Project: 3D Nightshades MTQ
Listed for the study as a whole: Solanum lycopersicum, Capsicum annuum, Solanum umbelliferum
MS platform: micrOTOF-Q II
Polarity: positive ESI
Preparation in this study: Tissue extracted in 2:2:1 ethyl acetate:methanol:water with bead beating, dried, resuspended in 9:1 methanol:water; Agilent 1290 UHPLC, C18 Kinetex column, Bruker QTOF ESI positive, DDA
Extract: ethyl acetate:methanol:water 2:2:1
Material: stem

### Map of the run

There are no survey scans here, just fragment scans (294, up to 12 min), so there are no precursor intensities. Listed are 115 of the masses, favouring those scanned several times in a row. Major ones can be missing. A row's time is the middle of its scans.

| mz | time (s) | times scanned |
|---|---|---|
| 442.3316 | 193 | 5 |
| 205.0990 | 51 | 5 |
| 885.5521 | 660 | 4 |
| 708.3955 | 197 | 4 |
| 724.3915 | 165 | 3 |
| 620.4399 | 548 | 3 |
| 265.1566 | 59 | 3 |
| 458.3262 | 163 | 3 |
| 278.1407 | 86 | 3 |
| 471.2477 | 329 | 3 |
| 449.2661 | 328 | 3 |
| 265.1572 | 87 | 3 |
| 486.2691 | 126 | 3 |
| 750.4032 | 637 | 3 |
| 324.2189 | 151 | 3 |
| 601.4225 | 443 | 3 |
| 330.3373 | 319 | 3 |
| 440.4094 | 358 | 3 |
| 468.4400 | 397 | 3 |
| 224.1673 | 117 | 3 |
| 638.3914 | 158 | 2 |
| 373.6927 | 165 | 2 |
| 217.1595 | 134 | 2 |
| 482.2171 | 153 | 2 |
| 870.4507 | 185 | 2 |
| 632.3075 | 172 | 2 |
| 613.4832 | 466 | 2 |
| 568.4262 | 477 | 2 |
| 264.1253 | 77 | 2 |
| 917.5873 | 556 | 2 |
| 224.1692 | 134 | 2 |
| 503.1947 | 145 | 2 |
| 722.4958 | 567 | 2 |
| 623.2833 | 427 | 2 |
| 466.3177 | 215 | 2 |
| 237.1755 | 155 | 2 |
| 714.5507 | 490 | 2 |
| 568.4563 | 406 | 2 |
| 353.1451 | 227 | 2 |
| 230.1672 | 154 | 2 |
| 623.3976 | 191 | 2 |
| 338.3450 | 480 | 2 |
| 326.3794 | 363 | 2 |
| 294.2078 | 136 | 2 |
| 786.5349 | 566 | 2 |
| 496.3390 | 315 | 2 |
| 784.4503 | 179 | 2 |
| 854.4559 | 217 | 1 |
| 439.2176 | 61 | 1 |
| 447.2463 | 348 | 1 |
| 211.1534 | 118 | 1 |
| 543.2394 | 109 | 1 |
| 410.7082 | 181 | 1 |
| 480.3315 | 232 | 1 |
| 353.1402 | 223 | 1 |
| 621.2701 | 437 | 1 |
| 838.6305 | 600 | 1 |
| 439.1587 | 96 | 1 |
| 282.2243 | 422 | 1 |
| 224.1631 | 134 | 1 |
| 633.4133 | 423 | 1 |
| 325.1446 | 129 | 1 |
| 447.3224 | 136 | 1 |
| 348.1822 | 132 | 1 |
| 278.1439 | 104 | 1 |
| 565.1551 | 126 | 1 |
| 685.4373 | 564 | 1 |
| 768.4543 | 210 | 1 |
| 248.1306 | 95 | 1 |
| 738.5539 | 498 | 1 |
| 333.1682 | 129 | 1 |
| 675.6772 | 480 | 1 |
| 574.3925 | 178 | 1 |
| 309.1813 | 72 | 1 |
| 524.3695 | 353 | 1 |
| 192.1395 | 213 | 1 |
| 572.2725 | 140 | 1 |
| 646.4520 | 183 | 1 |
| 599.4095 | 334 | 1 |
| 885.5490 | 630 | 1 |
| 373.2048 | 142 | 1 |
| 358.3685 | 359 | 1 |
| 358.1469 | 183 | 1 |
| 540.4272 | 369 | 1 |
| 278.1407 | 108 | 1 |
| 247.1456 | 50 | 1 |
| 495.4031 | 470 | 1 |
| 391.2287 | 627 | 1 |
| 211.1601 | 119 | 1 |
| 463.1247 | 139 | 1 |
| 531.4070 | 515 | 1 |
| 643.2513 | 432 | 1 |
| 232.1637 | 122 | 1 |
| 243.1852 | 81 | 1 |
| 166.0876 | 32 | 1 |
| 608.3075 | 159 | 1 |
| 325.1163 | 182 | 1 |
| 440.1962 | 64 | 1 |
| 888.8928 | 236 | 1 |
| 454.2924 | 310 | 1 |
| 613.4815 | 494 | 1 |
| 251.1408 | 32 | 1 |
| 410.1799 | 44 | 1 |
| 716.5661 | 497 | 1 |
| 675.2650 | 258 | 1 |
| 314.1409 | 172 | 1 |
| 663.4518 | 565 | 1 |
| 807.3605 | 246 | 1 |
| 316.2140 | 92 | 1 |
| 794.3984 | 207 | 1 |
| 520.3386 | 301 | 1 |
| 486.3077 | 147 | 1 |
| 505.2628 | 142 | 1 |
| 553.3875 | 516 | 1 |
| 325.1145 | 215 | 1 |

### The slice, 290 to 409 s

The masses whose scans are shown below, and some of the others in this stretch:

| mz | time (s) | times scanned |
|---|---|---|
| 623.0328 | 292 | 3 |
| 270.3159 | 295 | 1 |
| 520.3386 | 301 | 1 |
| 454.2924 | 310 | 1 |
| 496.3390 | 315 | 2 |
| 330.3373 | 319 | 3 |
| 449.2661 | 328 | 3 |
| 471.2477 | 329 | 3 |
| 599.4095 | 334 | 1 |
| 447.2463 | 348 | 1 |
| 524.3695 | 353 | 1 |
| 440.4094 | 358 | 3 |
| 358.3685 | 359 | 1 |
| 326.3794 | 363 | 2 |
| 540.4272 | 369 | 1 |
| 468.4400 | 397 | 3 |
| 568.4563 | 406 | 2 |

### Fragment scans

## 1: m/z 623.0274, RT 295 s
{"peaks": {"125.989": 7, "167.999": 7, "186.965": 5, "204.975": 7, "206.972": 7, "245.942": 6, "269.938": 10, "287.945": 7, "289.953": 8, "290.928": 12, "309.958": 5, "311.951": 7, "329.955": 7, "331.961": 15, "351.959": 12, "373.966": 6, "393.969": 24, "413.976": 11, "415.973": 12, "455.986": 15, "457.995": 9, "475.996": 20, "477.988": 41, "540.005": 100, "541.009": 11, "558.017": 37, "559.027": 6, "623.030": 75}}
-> Tentative formulas, best first: C27H15N2O14S+, score 0.09. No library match.

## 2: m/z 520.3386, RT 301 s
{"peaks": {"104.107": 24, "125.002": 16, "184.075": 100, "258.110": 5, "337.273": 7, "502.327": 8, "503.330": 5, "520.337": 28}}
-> lysophosphatidylcholine; LPC 18:2; C26H50NO7P; [M+H]+.
Peak formulas, by exact mass: m/z 520.337 C26H51NO7P+ precursor; m/z 502.327 C26H49NO6P+ (loss of H2O); m/z 337.273 C21H37O3+; m/z 125.002 C2H6O4P+; m/z 104.107 C5H14NO+

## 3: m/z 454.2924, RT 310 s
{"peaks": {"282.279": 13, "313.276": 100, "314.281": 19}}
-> Fragments are those of a lysophosphatidylethanolamine. Mass fits LPE 16:0, C21H44NO7P, as [M+H]+.
Peak formulas, by exact mass: m/z 313.276 C19H37O3+; m/z 282.279 C18H36NO+

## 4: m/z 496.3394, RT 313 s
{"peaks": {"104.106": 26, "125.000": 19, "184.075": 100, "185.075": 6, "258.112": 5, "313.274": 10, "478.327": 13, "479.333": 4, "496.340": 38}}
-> Lipid: LPC 16:0 (C24H50NO7P, [M+H]+).
Peak formulas, by exact mass: m/z 496.340 C24H51NO7P+ precursor; m/z 478.327 C24H49NO6P+ (loss of H2O); m/z 313.274 C19H37O3+; m/z 125.000 C2H6O4P+; m/z 104.106 C5H14NO+

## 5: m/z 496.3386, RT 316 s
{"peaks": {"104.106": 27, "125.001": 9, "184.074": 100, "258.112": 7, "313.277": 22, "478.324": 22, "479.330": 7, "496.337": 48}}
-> Fragments are those of a lysophosphatidylcholine. Mass fits LPC 16:0, C24H50NO7P, as [M+H]+.
Peak formulas, by exact mass: m/z 496.337 C24H51NO7P+ precursor; m/z 313.277 C19H37O3+; m/z 125.001 C2H6O4P+; m/z 104.106 C5H14NO+

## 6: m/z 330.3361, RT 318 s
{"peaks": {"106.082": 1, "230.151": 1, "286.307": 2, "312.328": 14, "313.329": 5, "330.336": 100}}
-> Composition C20H44NO2+; not identified further. (p = 0.97).
Peak formulas, by exact mass: m/z 330.336 C20H44NO2+ precursor; m/z 312.328 C20H42NO+ (loss of H2O)

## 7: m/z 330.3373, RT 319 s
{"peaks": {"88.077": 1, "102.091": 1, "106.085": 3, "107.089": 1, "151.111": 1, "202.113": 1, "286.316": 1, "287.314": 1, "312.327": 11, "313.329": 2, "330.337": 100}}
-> Composition C20H44NO2+; not identified further. (p = 1.00). Likely class: Fatty Acyls.
Peak formulas, by exact mass: m/z 330.337 C20H44NO2+ precursor; m/z 312.327 C20H42NO+ (loss of H2O)

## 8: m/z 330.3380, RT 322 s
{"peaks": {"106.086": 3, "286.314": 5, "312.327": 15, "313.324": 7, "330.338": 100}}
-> Composition C20H44NO2+; not identified further. (p = 1.00). Likely class: Fatty Acyls.
Peak formulas, by exact mass: m/z 330.338 C20H44NO2+ precursor; m/z 312.327 C20H42NO+ (loss of H2O); m/z 286.314 C18H40NO+ (loss of C2H4O)

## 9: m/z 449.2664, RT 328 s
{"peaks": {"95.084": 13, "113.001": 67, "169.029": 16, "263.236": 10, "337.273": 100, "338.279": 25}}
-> Tentatively CCCCCC=CCC=CCCCCCCCC(=O)OCC(O)COP(=O)(O)OC or a related isomer (C22H41O7P, [M+H]+). (p = 0.59). Likely class: Glycerophospholipids.
Peak formulas, by exact mass: m/z 337.273 C21H37O3+; m/z 263.236 C18H31O+; m/z 113.001 CH6O4P+

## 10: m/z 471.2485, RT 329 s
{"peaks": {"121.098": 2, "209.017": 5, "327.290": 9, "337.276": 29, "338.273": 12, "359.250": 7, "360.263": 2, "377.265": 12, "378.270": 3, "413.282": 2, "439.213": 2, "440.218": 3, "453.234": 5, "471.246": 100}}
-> Elutes with scan 9, and together they fit one molecule, C22H41O7P, as [M+H]+ there and [M+Na]+ here. Tentatively CCCCCC=CCC=CCCCCCCCC(=O)OCC(O)COP(=O)(O)OC or a related isomer (C22H41O7P, [M+Na]+). A better scan would help confirm this. (p = 0.51).
Peak formulas, by exact mass: m/z 471.246 C22H41NaO7P+ precursor; m/z 453.234 C22H39NaO6P+ (loss of H2O); m/z 377.265 C21H38NaO4+ (loss of CH3O3P); m/z 327.290 C20H39O3+

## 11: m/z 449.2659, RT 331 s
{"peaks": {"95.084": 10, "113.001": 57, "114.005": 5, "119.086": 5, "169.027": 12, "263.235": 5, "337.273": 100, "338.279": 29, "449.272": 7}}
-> Tentatively CCCCCC=CCC=CCCCCCCCC(=O)OCC(O)COP(=O)(O)OC or a related isomer (C22H41O7P, [M+H]+). (p = 0.58). Likely class: Glycerophospholipids.
Peak formulas, by exact mass: m/z 449.272 C22H42O7P+ precursor; m/z 337.273 C21H37O3+; m/z 263.235 C18H31O+; m/z 169.027 C4H10O5P+; m/z 119.086 C9H11+; m/z 113.001 CH6O4P+; m/z 95.084 C7H11+

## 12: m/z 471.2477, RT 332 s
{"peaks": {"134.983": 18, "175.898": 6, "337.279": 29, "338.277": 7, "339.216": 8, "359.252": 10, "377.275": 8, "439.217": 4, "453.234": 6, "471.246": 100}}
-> Comes out with scan 9, and the two masses fit one molecule, C22H41O7P, as [M+H]+ there and [M+Na]+ here. Tentatively CCCCCC=CCC=CCCCCCCCC(=O)OCC(O)COP(=O)(O)OC or a related isomer (C22H41O7P, [M+Na]+). (p = 0.51).
Peak formulas, by exact mass: m/z 471.246 C22H41NaO7P+ precursor; m/z 453.234 C22H39NaO6P+ (loss of H2O); m/z 337.279 C21H37O3+

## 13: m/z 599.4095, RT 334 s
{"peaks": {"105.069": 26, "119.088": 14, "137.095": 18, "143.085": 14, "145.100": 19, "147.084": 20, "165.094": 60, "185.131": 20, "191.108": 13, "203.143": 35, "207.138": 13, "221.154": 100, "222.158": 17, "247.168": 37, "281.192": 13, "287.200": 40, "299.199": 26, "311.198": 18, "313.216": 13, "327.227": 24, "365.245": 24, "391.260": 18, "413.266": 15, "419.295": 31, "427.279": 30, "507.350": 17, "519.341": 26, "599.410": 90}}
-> Ion formula probably C40H55O4+. (p = 0.76). Likely class: Prenol lipids.
Peak formulas, by exact mass: m/z 599.410 C40H55O4+ precursor; m/z 507.350 C33H47O4+ (loss of C7H8); m/z 419.295 C29H39O2+; m/z 413.266 C26H37O4+; m/z 391.260 C27H35O2+; m/z 365.245 C25H33O2+; m/z 313.216 C21H29O2+; m/z 311.198 C21H27O2+; m/z 299.199 C20H27O2+; m/z 287.200 C19H27O2+; m/z 281.192 C20H25O+; m/z 247.168 C16H23O2+; m/z 221.154 C14H21O2+; m/z 207.138 C13H19O2+; m/z 203.143 C14H19O+; m/z 191.108 C12H15O2+; m/z 185.131 C14H17+; m/z 145.100 C11H13+; m/z 143.085 C11H11+; m/z 137.095 C9H13O+; m/z 105.069 C8H9+

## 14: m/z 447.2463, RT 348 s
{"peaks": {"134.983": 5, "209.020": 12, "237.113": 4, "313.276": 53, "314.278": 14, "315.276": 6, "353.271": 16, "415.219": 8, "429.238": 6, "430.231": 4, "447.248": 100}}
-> Tentatively CCCCCCCCCCCCCCCC(=O)OCC(O)COP(=O)(O)OC or a related isomer (C20H41O7P, [M+Na]+). (p = 0.63). Likely class: Glycerophospholipids.
Peak formulas, by exact mass: m/z 447.248 C20H41NaO7P+ precursor; m/z 429.238 C20H39NaO6P+ (loss of H2O); m/z 415.219 C19H37NaO6P+ (loss of CH4O); m/z 353.271 C19H38NaO4+ (loss of CH3O3P); m/z 313.276 C19H37O3+

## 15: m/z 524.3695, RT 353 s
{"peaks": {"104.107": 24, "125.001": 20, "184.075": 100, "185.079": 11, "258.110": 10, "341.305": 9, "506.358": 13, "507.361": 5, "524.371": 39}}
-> Fragments are those of a lysophosphatidylcholine. Mass fits LPC 18:0, C26H54NO7P, as [M+H]+.
Peak formulas, by exact mass: m/z 524.371 C26H55NO7P+ precursor; m/z 506.358 C26H53NO6P+ (loss of H2O); m/z 341.305 C21H41O3+; m/z 258.110 C8H21NO6P+; m/z 125.001 C2H6O4P+; m/z 104.107 C5H14NO+

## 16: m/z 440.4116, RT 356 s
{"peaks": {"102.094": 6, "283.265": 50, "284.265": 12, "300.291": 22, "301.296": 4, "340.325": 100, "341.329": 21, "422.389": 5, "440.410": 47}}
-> Ion C27H54NO3+, likely [M+H]+ of C27H53NO3; structure open. (p = 0.93).
Peak formulas, by exact mass: m/z 440.410 C27H54NO3+ precursor; m/z 340.325 C21H42NO2+; m/z 300.291 C18H38NO2+; m/z 283.265 C18H35O2+
Structure candidates for C27H53NO3 [M+H]+, most likely first: CCCCCCCCCCCCCCCC(=O)OCCN1C(C)(C)CC(O)CC1(C)C (in silico) 0.20; none of these 0.80

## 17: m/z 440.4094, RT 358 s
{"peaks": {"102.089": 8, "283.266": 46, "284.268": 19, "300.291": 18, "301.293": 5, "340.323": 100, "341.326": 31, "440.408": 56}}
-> Ion C27H54NO3+, likely [M+H]+ of C27H53NO3; structure open. (p = 0.97). Likely class: Fatty Acyls.
Peak formulas, by exact mass: m/z 440.408 C27H54NO3+ precursor; m/z 340.323 C21H42NO2+; m/z 300.291 C18H38NO2+; m/z 283.266 C18H35O2+
Structure candidates for C27H53NO3 [M+H]+, most likely first: CCCCCCCCCCCCCCCC(=O)OCCN1C(C)(C)CC(O)CC1(C)C (in silico) 0.21; none of these 0.79

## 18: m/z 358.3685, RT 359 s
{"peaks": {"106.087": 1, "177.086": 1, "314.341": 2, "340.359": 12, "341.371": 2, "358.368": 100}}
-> Composition C22H48NO2+; not identified further. (p = 0.98).
Peak formulas, by exact mass: m/z 358.368 C22H48NO2+ precursor; m/z 340.359 C22H46NO+ (loss of H2O); m/z 314.341 C20H44NO+ (loss of C2H4O); m/z 106.087 C4H12NO2+

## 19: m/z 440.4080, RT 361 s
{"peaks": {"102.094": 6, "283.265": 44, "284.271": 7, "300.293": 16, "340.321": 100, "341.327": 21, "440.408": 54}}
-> Ion C27H54NO3+, likely [M+H]+ of C27H53NO3; structure open. (p = 0.93).
Peak formulas, by exact mass: m/z 440.408 C27H54NO3+ precursor; m/z 340.321 C21H42NO2+; m/z 300.293 C18H38NO2+; m/z 283.265 C18H35O2+
Structure candidates for C27H53NO3 [M+H]+, most likely first: CCCCCCCCCCCCCCCC(=O)OCCN1C(C)(C)CC(O)CC1(C)C (in silico) 0.20; none of these 0.80

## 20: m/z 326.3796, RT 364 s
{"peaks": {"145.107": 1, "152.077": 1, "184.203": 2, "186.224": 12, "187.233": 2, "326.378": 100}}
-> Likely Didecyl-dimethylammonium, CCCCCCCCCC[N+](C)(C)CCCCCCCCCC or a close isomer (C22H48N, [M]+). (p = 0.81).
Peak formulas, by exact mass: m/z 326.378 C22H48N+ precursor; m/z 186.224 C12H28N+
Structure candidates for C22H48N [M]+, most likely first: Didecyl-dimethylammonium, CCCCCCCCCC[N+](C)(C)CCCCCCCCCC 0.44; none of these 0.56

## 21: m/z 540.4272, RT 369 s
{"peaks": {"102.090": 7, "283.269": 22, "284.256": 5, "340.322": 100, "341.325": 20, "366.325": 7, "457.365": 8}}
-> Ion C31H58NO6+, likely [M+H]+ of C31H57NO6; structure open. (p = 0.79). Likely class: Fatty Acyls.
Peak formulas, by exact mass: m/z 457.365 C30H49O3+; m/z 340.322 C21H42NO2+; m/z 284.256 C17H34NO2+
Structure candidates for C31H57NO6 [M+H]+, most likely first: CCCCCCCCCCCCCCCC(=O)OCCN1C(C)(C)CC(OC(=O)CCC(=O)O)CC1(C)C (in silico) 0.23; none of these 0.77

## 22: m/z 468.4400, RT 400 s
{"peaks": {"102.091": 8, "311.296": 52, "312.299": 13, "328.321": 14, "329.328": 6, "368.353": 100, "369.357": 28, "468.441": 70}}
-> Tentatively CCCCCCCCCCCCCCCCCC(=O)OCCN1C(C)(C)CC(O)CC1(C)C or a related isomer (C29H57NO3, [M+H]+). (p = 0.63). Likely class: Fatty Acyls.
Peak formulas, by exact mass: m/z 468.441 C29H58NO3+ precursor; m/z 368.353 C23H46NO2+; m/z 328.321 C20H42NO2+; m/z 311.296 C20H39O2+; m/z 102.091 C5H12NO+

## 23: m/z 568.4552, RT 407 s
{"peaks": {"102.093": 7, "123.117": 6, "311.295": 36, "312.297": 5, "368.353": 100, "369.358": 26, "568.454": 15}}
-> Ion C33H62NO6+, likely [M+H]+ of C33H61NO6; structure open. (p = 0.83).
Peak formulas, by exact mass: m/z 568.454 C33H62NO6+ precursor; m/z 368.353 C23H46NO2+; m/z 311.295 C20H39O2+; m/z 123.117 C9H15+; m/z 102.093 C5H12NO+
Structure candidates for C33H61NO6 [M+H]+, most likely first: CCCCCCCCCCCCCCCCCC(=O)OCCN1C(C)(C)CC(OC(=O)CCC(=O)O)CC1(C)C (in silico) 0.21; none of these 0.79

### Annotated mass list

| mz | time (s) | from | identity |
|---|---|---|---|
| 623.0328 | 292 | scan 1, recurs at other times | unlabelled (perhaps background, or a peak's tail) |
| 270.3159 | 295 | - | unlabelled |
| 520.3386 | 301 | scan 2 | LPC 18:2, C26H50NO7P [M+H]+ |
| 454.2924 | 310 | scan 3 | LPE 16:0, C21H44NO7P [M+H]+ |
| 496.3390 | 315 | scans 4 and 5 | LPC 16:0, C24H50NO7P [M+H]+ |
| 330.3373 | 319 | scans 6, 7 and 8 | C20H44NO2+ |
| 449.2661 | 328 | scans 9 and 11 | tentatively CCCCCC=CCC=CCCCCCCCC(=O)OCC(O)COP(=O)(O)OC or an isomer, C22H41O7P [M+H]+ |
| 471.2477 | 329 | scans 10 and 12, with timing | probably [M+Na]+ of the molecule that gives 449.2661 (tentatively CCCCCC=CCC=CCCCCCCCC(=O)OCC(O)COP(=O)(O)OC or an isomer) |
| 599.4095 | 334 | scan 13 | tentatively C40H55O4+ |
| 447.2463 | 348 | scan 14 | tentatively CCCCCCCCCCCCCCCC(=O)OCC(O)COP(=O)(O)OC or an isomer, C20H41O7P [M+Na]+ |
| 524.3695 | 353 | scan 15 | LPC 18:0, C26H54NO7P [M+H]+ |
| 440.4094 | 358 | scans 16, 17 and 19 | probably C27H53NO3 [M+H]+ |
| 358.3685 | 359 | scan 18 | C22H48NO2+ |
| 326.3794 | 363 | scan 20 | likely Didecyl-dimethylammonium or an isomer, C22H48N [M]+, usually a lab contaminant |
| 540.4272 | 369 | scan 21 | probably C31H57NO6 [M+H]+ |
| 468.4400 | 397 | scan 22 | tentatively CCCCCCCCCCCCCCCCCC(=O)OCCN1C(C)(C)CC(O)CC1(C)C or an isomer, C29H57NO3 [M+H]+, usually a lab contaminant |
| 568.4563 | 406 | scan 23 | probably C33H61NO6 [M+H]+ |

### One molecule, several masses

- At 328 s, 2 masses probably come from one molecule, tentatively CCCCCC=CCC=CCCCCCCCC(=O)OCC(O)COP(=O)(O)OC or an isomer (C22H41O7P): 449.2661 [M+H]+ and 471.2477 [M+Na]+.